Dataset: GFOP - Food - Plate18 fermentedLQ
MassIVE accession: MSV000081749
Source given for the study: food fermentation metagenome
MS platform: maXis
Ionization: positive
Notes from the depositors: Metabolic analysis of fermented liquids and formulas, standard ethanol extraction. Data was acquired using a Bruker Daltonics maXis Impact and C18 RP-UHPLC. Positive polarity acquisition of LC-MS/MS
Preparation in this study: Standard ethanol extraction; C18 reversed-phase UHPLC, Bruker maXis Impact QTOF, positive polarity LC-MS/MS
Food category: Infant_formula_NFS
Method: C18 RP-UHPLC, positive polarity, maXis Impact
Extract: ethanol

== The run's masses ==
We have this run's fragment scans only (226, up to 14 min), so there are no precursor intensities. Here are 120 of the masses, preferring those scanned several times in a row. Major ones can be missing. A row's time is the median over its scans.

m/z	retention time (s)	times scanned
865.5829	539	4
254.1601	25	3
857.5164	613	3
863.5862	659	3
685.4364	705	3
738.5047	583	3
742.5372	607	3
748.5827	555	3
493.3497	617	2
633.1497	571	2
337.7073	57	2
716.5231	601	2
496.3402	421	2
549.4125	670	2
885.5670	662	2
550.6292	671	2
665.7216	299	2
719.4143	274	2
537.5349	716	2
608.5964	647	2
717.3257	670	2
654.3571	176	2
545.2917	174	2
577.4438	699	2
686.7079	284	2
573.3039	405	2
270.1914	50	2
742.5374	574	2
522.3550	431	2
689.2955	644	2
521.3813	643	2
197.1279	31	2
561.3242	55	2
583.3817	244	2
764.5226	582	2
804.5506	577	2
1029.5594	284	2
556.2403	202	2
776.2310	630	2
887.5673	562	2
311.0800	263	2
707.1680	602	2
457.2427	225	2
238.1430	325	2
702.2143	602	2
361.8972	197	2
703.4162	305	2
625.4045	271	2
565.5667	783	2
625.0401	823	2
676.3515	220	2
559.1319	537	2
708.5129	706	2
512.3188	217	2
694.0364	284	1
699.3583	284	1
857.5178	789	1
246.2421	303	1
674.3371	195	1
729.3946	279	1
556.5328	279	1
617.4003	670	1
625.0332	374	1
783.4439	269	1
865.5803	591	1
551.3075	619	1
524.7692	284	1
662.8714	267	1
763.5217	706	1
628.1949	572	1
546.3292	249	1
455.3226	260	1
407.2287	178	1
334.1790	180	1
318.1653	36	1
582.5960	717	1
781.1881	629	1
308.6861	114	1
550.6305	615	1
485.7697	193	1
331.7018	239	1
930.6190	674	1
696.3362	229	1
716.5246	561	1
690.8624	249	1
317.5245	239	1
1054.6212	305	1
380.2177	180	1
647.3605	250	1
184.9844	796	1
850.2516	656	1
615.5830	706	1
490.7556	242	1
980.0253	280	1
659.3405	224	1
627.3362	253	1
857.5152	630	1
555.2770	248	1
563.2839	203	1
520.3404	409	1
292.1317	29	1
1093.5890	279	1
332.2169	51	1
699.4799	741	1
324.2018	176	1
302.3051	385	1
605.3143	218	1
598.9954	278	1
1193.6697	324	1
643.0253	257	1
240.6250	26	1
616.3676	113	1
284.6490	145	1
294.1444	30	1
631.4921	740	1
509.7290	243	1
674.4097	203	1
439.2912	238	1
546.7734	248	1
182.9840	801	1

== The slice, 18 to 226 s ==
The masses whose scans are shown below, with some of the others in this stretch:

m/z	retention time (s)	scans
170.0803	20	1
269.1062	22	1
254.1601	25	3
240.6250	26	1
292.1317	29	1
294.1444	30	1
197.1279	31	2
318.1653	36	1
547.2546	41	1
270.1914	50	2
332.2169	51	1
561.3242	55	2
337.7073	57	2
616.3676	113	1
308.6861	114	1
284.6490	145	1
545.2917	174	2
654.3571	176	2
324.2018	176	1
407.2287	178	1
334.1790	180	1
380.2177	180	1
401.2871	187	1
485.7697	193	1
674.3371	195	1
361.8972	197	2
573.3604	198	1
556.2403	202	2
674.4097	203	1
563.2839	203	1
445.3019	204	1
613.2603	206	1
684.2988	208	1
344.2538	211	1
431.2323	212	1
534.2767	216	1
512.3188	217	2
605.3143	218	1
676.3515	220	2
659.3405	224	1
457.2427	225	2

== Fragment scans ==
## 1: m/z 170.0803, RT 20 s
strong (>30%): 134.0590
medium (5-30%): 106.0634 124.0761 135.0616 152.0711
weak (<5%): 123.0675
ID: [M+H]+, C8H11NO3, Cc1ncc(CO)c(CO)c1O, pyridoxine [level 2].
Peaks: 124.0761 C7H10NO+ loss of CH2O2; 134.0590 C8H8NO+ loss of 2 H2O; 152.0711 C8H10NO2+ loss of H2O

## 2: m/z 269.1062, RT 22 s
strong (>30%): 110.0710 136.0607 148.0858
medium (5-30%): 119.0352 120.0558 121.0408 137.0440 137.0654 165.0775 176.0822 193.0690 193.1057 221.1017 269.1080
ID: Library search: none. Formula: undetermined. Losses from the precursor: CH4S to 221.1017. Low-mass fragments fit 110.0710 C5H8N3+. Commonly read as 110.0710 (histidine immonium), though other structures fit.

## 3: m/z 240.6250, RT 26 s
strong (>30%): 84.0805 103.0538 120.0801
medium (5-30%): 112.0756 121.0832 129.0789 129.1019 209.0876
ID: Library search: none. Formula: undetermined.

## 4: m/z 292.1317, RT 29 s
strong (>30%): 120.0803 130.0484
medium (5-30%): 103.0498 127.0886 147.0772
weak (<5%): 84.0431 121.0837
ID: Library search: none. Formula: undetermined. Low-mass fragments fit 120.0803 C8H10N+, 103.0498 C3H7N2O2+. Commonly read as 120.0803 (phenylalanine immonium), though other structures fit.

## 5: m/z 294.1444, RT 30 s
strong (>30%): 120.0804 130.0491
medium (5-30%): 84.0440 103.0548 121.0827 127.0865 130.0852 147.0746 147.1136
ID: Tentative: Phe-Gln (C14H19N3O4, [M+H]+), NC(=O)CCC(NC(=O)C(N)Cc1ccccc1)C(=O)O, or a close isomer.
Peaks: 84.0440 C4H6NO+; 120.0804 C8H10N+; 130.0491 C5H8NO3+

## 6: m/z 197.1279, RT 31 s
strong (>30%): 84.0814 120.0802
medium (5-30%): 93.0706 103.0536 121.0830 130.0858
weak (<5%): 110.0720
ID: [M+NH4]+ of C10H13NO2; a weak lead is Methyl l-phenylalaninate, COC(=O)C(N)Cc1ccccc1 or something close to it.
Peaks: 84.0814 C5H10N+; 93.0706 C7H9+; 103.0536 C8H7+; 120.0802 C8H10N+ loss of C2H7NO2; 130.0858 C6H12NO2+ loss of C4H5N
Candidates for C10H13NO2 [M+NH4]+, with the chance of each: 0.42 Methyl l-phenylalaninate, COC(=O)C(N)Cc1ccccc1; 0.04 N-(2-hydroxy-2-phenylethyl)acetamide, CC(=O)NCC(O)c1ccccc1; 0.54 something else

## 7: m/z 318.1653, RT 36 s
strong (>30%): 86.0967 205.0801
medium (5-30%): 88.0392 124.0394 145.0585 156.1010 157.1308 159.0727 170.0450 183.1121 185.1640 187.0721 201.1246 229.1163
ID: [M+H]+ of C13H23N3O6; a weak lead is Ile-Asp-Ala, CCC(C)C(N)C(=O)NC(CC(=O)O)C(=O)NC(C)C(=O)O or something close to it.
Peaks: 86.0967 C5H12N+; 88.0392 C3H6NO2+; 124.0394 C6H6NO2+; 156.1010 C8H14NO2+; 170.0450 C7H8NO4+; 183.1121 C9H15N2O2+; 185.1640 C10H21N2O+; 187.0721 C7H11N2O4+; 201.1246 C9H17N2O3+
Candidates for C13H23N3O6 [M+H]+, with the chance of each: 0.43 Ile-Asp-Ala, CCC(C)C(N)C(=O)NC(CC(=O)O)C(=O)NC(C)C(=O)O; 0.09 Leu-Asp-Ala, CC(C)CC(N)C(=O)NC(CC(=O)O)C(=O)NC(C)C(=O)O; 0.48 something else

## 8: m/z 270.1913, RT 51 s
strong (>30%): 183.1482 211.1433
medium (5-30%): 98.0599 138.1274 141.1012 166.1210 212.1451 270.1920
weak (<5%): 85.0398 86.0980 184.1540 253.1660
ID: Ion C12H24N5O2+, likely [M+H]+ of C12H23N5O2; structure open.
Peaks: 85.0398 C3H5N2O+; 98.0599 C5H8NO+; 138.1274 C9H16N+; 166.1210 C8H14N4+•; 211.1433 C11H19N2O2+ loss of CH5N3; 253.1660 C12H21N4O2+ loss of NH3; 270.1920 precursor
Candidates for C12H23N5O2 [M+H]+, with the chance of each: 0.44 cyclo(L-Leu-Arg), CC(C)CC1NC(=O)C(CCCNC(=N)N)NC1=O; 0.07 CCC(C)C1NC(=O)C(CCCNC(=N)N)NC1=O (in silico); 0.49 something else

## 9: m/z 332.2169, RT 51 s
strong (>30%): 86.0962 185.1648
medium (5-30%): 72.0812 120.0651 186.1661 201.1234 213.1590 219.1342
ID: Ion C15H30N3O5+, likely [M+H]+ of C15H29N3O5; structure open.
Peaks: 72.0812 C4H10N+; 86.0962 C5H12N+; 120.0651 C4H10NO3+; 185.1648 C10H21N2O+; 201.1234 C9H17N2O3+; 213.1590 C11H21N2O2+; 219.1342 C9H19N2O4+
Candidates for C15H29N3O5 [M+H]+, with the chance of each: 0.09 Leu-Val-Thr, CC(C)CC(N)C(=O)NC(C(=O)NC(C(=O)O)C(C)O)C(C)C; 0.05 Val-Leu-Thr, CC(C)CC(NC(=O)C(N)C(C)C)C(=O)NC(C(=O)O)C(C)O; 0.04 Ile-Val-Thr, CCC(C)C(N)C(=O)NC(C(=O)NC(C(=O)O)C(C)O)C(C)C; 0.82 something else

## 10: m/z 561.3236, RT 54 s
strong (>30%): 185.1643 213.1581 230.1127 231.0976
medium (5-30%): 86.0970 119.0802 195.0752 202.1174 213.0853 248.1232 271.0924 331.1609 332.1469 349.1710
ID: Ion C24H45N6O9+, likely [M+H]+ of C24H44N6O9; structure open.
Peaks: 86.0970 C5H12N+; 185.1643 C10H21N2O+; 230.1127 C9H16N3O4+; 248.1232 C9H18N3O5+; 331.1609 C13H23N4O6+; 349.1710 C13H25N4O7+

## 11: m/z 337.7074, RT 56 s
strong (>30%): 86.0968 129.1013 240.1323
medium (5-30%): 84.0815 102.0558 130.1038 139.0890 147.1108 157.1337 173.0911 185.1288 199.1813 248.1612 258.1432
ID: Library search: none. Formula: undetermined. Low-mass fragments fit 102.0558 C4H8NO2+, 86.0968 C5H12N+, 84.0815 C5H10N+. Commonly read as 86.0968 (leucine or isoleucine immonium), 84.0815 (lysine or pipecolate immonium), though other structures fit.

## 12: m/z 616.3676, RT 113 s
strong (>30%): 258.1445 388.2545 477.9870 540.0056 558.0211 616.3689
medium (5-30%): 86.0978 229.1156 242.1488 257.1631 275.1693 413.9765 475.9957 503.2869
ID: Best ion formula, uncertain: C27H50N7O9+.

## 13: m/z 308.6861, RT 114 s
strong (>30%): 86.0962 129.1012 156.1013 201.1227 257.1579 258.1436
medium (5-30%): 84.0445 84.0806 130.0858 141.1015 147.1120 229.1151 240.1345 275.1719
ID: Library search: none. Formula: undetermined. Low-mass fragments fit 86.0962 C5H12N+, 84.0806 C5H10N+, 84.0445 C4H6NO+. Commonly read as 86.0962 (leucine or isoleucine immonium), 84.0806 (lysine or pipecolate immonium), 84.0445 (glutamate or glutamine fragment), though other structures fit.

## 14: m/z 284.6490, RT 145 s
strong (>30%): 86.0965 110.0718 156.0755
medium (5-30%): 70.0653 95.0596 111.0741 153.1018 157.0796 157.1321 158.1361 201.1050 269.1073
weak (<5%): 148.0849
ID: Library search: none. Formula: undetermined. Low-mass fragments fit 70.0653 C4H8N+.

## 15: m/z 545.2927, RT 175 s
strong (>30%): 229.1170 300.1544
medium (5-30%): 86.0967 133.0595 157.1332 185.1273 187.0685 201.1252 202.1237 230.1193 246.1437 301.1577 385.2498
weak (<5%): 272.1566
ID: Ion C23H41N6O9+, likely [M+H]+ of C23H40N6O9; structure open.
Peaks: 86.0967 C5H12N+; 157.1332 C8H17N2O+; 201.1252 C12H15N3+•; 202.1237 C13H16NO+; 272.1566 C7H22N5O6+; 300.1544 C13H22N3O5+

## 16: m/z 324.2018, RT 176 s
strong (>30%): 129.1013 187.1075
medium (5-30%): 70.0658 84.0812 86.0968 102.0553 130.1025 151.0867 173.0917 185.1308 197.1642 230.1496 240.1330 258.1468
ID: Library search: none. Formula: undetermined. Low-mass fragments fit 173.0917 C7H13N2O3+, 102.0553 C4H8NO2+, 86.0968 C5H12N+, 84.0812 C5H10N+, 70.0658 C4H8N+. Commonly read as 86.0968 (leucine or isoleucine immonium), 84.0812 (lysine or pipecolate immonium), though other structures fit.

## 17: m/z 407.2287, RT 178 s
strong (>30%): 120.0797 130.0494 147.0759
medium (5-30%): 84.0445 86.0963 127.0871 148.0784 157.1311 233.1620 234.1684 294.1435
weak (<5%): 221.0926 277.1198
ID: [M+H]+ of C20H30N4O5; a weak lead is Phe-Leu-Gln, CC(C)CC(NC(=O)C(N)Cc1ccccc1)C(=O)NC(CCC(N)=O)C(=O)O or something close to it.
Peaks: 84.0445 C4H6NO+; 86.0963 C5H12N+; 120.0797 C8H10N+; 127.0871 C6H11N2O+; 130.0494 C5H8NO3+; 147.0759 C5H11N2O3+; 221.0926 C11H13N2O3+; 277.1198 C14H17N2O4+; 294.1435 C14H20N3O4+
Candidates for C20H30N4O5 [M+H]+, with the chance of each: 0.41 Phe-Leu-Gln, CC(C)CC(NC(=O)C(N)Cc1ccccc1)C(=O)NC(CCC(N)=O)C(=O)O; 0.08 Phe-Ile-Gln, CCC(C)C(NC(=O)C(N)Cc1ccccc1)C(=O)NC(CCC(N)=O)C(=O)O; 0.51 something else

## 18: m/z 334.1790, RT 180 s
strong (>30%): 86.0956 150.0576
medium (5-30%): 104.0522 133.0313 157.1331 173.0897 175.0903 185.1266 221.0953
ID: Ion C14H28N3O4S+, likely [M+H]+ of C14H27N3O4S; structure open.
Peaks: 86.0956 C5H12N+; 104.0522 C4H10NS+; 133.0313 C5H9O2S+; 150.0576 C5H12NO2S+; 157.1331 C8H17N2O+; 175.0903 C7H15N2OS+; 221.0953 C8H17N2O3S+
Candidates for C14H27N3O4S [M+H]+, with the chance of each: 0.50 Ile-Ala-Met, CCC(C)C(N)C(=O)NC(C)C(=O)NC(CCSC)C(=O)O; 0.50 something else

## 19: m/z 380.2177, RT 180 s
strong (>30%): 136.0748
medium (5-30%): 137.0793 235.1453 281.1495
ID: [M+H]+ of C19H29N3O5; a weak lead is Tyr-Val-Val, CC(C)C(NC(=O)C(NC(=O)C(N)Cc1ccc(O)cc1)C(C)C)C(=O)O or something close to it.
Peaks: 136.0748 C8H10NO+; 235.1453 C13H19N2O2+; 281.1495 C14H21N2O4+ loss of C5H9NO
Candidates for C19H29N3O5 [M+H]+, with the chance of each: 0.43 Tyr-Val-Val, CC(C)C(NC(=O)C(NC(=O)C(N)Cc1ccc(O)cc1)C(C)C)C(=O)O; 0.57 something else

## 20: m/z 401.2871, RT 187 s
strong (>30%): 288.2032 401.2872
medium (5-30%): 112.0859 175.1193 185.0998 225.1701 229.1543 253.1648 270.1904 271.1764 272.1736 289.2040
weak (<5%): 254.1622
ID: [M+H]+ of C18H36N6O4; probably leucylisoleucylarginine, CCC(C)C(NC(=O)C(N)CC(C)C)C(=O)NC(CCCN=C(N)N)C(=O)O or a near isomer.
Peaks: 112.0859 C5H10N3+; 175.1193 C6H15N4O2+; 225.1701 C11H21N4O+; 229.1543 C11H21N2O3+; 253.1648 C12H21N4O2+; 254.1622 C11H20N5O2+; 271.1764 C12H23N4O3+; 288.2032 C12H26N5O3+; 401.2872 precursor

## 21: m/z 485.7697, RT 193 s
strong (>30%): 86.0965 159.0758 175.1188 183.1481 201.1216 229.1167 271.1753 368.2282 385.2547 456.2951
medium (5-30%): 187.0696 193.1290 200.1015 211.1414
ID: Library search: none. Formula: undetermined. Low-mass fragments fit 159.0758 C6H11N2O3+, 86.0965 C5H12N+. Commonly read as 86.0965 (leucine or isoleucine immonium), though other structures fit.

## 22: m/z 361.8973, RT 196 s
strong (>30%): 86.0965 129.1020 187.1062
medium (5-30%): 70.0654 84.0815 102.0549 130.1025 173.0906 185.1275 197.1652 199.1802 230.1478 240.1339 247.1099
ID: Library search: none. Formula: undetermined. Low-mass fragments fit 102.0549 C4H8NO2+, 86.0965 C5H12N+, 84.0815 C5H10N+, 70.0654 C4H8N+. Commonly read as 86.0965 (leucine or isoleucine immonium), 84.0815 (lysine or pipecolate immonium), though other structures fit.

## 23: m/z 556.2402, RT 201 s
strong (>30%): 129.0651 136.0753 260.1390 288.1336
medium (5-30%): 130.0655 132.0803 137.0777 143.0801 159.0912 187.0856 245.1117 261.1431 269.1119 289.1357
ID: Ion C27H34N5O8+, likely [M+H]+ of C27H33N5O8; structure open.
Peaks: 129.0651 C5H9N2O2+; 132.0803 C9H10N+; 136.0753 C8H10NO+; 159.0912 C10H11N2+; 187.0856 C11H11N2O+; 260.1390 C14H18N3O2+; 288.1336 C15H18N3O3+
Candidates for C27H33N5O8 [M+H]+, with the chance of each: 0.22 CC(O)C(N)C(=O)NC(Cc1c[nH]c2ccccc12)C(=O)NC(Cc1ccc(O)cc1)C(=O)NC(CO)C(=O)O (in silico); 0.78 something else

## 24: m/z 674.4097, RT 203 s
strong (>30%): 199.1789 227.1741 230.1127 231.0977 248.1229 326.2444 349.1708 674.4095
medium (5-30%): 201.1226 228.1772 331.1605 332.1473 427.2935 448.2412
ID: [M+H]+ of C30H55N7O10; a weak lead is CCC(C)C(NC(=O)C(N)CC(C)C)C(=O)NC(C(=O)NC(C(=O)NC(CCC(N)=O)C(=O)NC(C(=O)O)C(C)O)C(C)O)C(C)C or something close to it.
Peaks: 201.1226 C9H17N2O3+; 230.1127 C9H16N3O4+; 326.2444 C17H32N3O3+; 427.2935 C21H39N4O5+; 448.2412 C18H34N5O8+; 674.4095 precursor
Candidates for C30H55N7O10 [M+H]+, with the chance of each: 0.26 CCC(C)C(NC(=O)C(N)CC(C)C)C(=O)NC(C(=O)NC(C(=O)NC(CCC(N)=O)C(=O)NC(C(=O)O)C(C)O)C(C)O)C(C)C; 0.24 CCC(C)C(N)C(=O)NC(C(=O)NC(C(=O)NC(C(=O)NC(CCC(N)=O)C(=O)NC(C(=O)O)C(C)O)C(C)O)C(C)C)C(C)CC; 0.03 CC(C)CC(N)C(=O)NC(CC(C)C)C(=O)NC(C(=O)NC(C(=O)NC(CCC(N)=O)C(=O)NC(C(=O)O)C(C)O)C(C)O)C(C)C (in silico); 0.47 something else

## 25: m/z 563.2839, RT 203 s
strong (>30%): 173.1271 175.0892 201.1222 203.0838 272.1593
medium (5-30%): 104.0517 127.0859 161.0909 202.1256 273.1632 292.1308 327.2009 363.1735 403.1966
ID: Ion C23H43N6O8S+, likely [M+H]+ of C23H42N6O8S; structure open. Class: Polypeptides.
Peaks: 127.0859 C6H11N2O+; 175.0892 C7H15N2OS+

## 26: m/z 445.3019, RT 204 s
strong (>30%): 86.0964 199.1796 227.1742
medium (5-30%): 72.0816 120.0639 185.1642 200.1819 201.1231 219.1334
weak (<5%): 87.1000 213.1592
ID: Ion C21H41N4O6+, likely [M+H]+ of C21H40N4O6; structure open.
Peaks: 72.0816 C4H10N+; 86.0964 C5H12N+; 185.1642 C10H21N2O+; 199.1796 C11H23N2O+; 201.1231 C9H17N2O3+; 213.1592 C11H21N2O2+; 219.1334 C9H19N2O4+; 227.1742 C12H23N2O2+

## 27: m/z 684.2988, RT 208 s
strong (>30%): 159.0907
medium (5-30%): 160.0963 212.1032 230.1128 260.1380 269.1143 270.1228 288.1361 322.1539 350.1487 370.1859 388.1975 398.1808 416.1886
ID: Best ion formula, uncertain: C32H42N7O10+.
Peaks: 159.0907 C10H11N2+; 212.1032 C9H14N3O3+; 230.1128 C9H16N3O4+; 270.1228 C15H16N3O2+; 322.1539 C19H20N3O2+; 350.1487 C20H20N3O3+; 416.1886 C15H26N7O7+

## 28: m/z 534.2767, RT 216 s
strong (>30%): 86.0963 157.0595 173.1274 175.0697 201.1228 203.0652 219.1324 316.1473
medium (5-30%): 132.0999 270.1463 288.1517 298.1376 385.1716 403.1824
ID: Ion C22H40N5O10+, likely [M+H]+ of C22H39N5O10; structure open.
Peaks: 86.0963 C5H12N+; 201.1228 C9H17N2O3+; 288.1517 C7H22N5O7+; 316.1473 C8H22N5O8+; 385.1716 C16H25N4O7+; 403.1824 C16H27N4O8+

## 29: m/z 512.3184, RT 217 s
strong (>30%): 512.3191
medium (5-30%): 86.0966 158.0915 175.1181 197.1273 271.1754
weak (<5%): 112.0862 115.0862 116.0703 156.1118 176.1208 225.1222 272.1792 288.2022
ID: Ion C23H42N7O6+, likely [M+H]+ of C23H41N7O6; structure open. Class: Polypeptides.
Peaks: 86.0966 C5H12N+; 112.0862 C5H10N3+; 115.0862 C5H11N2O+; 116.0703 C5H10NO2+; 158.0915 C6H12N3O2+; 175.1181 C6H15N4O2+; 271.1754 C12H23N4O3+; 288.2022 C12H26N5O3+; 512.3191 precursor

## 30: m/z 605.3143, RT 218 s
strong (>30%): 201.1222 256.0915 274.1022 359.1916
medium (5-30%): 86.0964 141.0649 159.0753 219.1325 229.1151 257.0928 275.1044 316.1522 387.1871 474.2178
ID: [M+H]+ of C25H44N6O11; a weak lead is CCC(C)C(NC(=O)C(CC(=O)O)NC(=O)C(CO)NC(=O)C(C)N)C(=O)NC(CO)C(=O)NC(CC(C)C)C(=O)O or something close to it.
Peaks: 86.0964 C5H12N+; 229.1151 C5H17N4O6+; 474.2178 C19H32N5O9+
Candidates for C25H44N6O11 [M+H]+, with the chance of each: 0.16 CCC(C)C(NC(=O)C(CC(=O)O)NC(=O)C(CO)NC(=O)C(C)N)C(=O)NC(CO)C(=O)NC(CC(C)C)C(=O)O; 0.03 CCC(C)C(NC(=O)C(CO)NC(=O)C(NC(=O)C(CC(=O)O)NC(=O)C(CO)NC(=O)C(C)N)C(C)CC)C(=O)O (in silico); 0.81 something else

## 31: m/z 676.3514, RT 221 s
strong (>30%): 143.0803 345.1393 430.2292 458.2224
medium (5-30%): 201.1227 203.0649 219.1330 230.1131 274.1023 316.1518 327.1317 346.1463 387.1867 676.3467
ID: [M+H]+ of C28H49N7O12; a weak lead is CCC(C)C(NC(=O)C(CC(=O)O)NC(=O)C(CO)NC(=O)C(C)NC(=O)C(C)N)C(=O)NC(CO)C(=O)NC(CC(C)C)C(=O)O or something close to it. Class: Polypeptides.
Peaks: 201.1227 C9H17N2O3+; 219.1330 C9H19N2O4+; 230.1131 C9H16N3O4+; 274.1023 C10H16N3O6+
Candidates for C28H49N7O12 [M+H]+, with the chance of each: 0.22 CCC(C)C(NC(=O)C(CC(=O)O)NC(=O)C(CO)NC(=O)C(C)NC(=O)C(C)N)C(=O)NC(CO)C(=O)NC(CC(C)C)C(=O)O; 0.05 CCC(C)C(NC(=O)C(CO)NC(=O)C(NC(=O)C(CC(=O)O)NC(=O)C(CO)NC(=O)C(C)NC(=O)C(C)N)C(C)CC)C(=O)O (in silico); 0.73 something else

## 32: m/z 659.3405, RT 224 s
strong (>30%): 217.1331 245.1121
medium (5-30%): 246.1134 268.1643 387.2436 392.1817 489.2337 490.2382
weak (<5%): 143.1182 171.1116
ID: [M+H]+ of C32H46N6O9; probably CC(NC(=O)C(N)C(C)C)C(=O)N1CCCC1C(=O)NC(Cc1ccccc1)C(=O)N1CCCC1C(=O)NC(CCC(=O)O)C(=O)O or a near isomer. Class: Carboxylic acids and derivatives.
Peaks: 143.1182 C7H15N2O+; 217.1331 C13H17N2O+; 392.1817 C19H26N3O6+

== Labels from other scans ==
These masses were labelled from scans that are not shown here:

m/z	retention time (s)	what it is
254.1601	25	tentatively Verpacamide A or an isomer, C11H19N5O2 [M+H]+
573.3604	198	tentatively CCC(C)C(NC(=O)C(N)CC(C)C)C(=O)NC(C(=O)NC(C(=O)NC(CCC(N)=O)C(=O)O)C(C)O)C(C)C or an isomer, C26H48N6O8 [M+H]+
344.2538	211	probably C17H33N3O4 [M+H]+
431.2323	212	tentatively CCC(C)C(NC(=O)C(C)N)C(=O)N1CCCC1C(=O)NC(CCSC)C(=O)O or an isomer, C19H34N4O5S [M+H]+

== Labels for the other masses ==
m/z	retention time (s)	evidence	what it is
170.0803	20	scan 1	putatively pyridoxine, C8H11NO3 [M+H]+
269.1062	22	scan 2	unknown
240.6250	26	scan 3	unknown
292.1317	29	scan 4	unknown
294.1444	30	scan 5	tentatively Phe-Gln or an isomer, C14H19N3O4 [M+H]+
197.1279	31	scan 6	tentatively Methyl l-phenylalaninate or an isomer, C10H13NO2 [M+NH4]+
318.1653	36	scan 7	tentatively Ile-Asp-Ala or an isomer, C13H23N3O6 [M+H]+
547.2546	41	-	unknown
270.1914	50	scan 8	probably C12H23N5O2 [M+H]+
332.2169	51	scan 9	probably C15H29N3O5 [M+H]+
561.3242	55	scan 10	probably C24H44N6O9 [M+H]+
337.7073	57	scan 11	unknown
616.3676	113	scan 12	tentatively C27H50N7O9+
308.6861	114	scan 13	unknown
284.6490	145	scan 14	unknown
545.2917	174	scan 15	probably C23H40N6O9 [M+H]+
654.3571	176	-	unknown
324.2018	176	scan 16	unknown
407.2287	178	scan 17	tentatively Phe-Leu-Gln or an isomer, C20H30N4O5 [M+H]+
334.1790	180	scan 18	probably C14H27N3O4S [M+H]+
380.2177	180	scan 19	tentatively Tyr-Val-Val or an isomer, C19H29N3O5 [M+H]+
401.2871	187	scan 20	likely leucylisoleucylarginine or an isomer, C18H36N6O4 [M+H]+
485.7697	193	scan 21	unknown
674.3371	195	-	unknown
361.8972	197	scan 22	unknown
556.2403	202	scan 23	probably C27H33N5O8 [M+H]+
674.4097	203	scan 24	tentatively CCC(C)C(NC(=O)C(N)CC(C)C)C(=O)NC(C(=O)NC(C(=O)NC(CCC(N)=O)C(=O)NC(C(=O)O)C(C)O)C(C)O)C(C)C or an isomer, C30H55N7O10 [M+H]+
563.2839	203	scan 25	probably C23H42N6O8S [M+H]+
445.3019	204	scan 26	probably C21H40N4O6 [M+H]+
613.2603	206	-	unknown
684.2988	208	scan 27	tentatively C32H42N7O10+
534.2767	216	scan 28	probably C22H39N5O10 [M+H]+
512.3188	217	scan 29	probably C23H41N7O6 [M+H]+
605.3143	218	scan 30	tentatively CCC(C)C(NC(=O)C(CC(=O)O)NC(=O)C(CO)NC(=O)C(C)N)C(=O)NC(CO)C(=O)NC(CC(C)C)C(=O)O or an isomer, C25H44N6O11 [M+H]+
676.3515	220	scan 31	tentatively CCC(C)C(NC(=O)C(CC(=O)O)NC(=O)C(CO)NC(=O)C(C)NC(=O)C(C)N)C(=O)NC(CO)C(=O)NC(CC(C)C)C(=O)O or an isomer, C28H49N7O12 [M+H]+
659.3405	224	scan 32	likely CC(NC(=O)C(N)C(C)C)C(=O)N1CCCC1C(=O)NC(Cc1ccccc1)C(=O)N1CCCC1C(=O)NC(CCC(=O)O)C(=O)O or an isomer, C32H46N6O9 [M+H]+
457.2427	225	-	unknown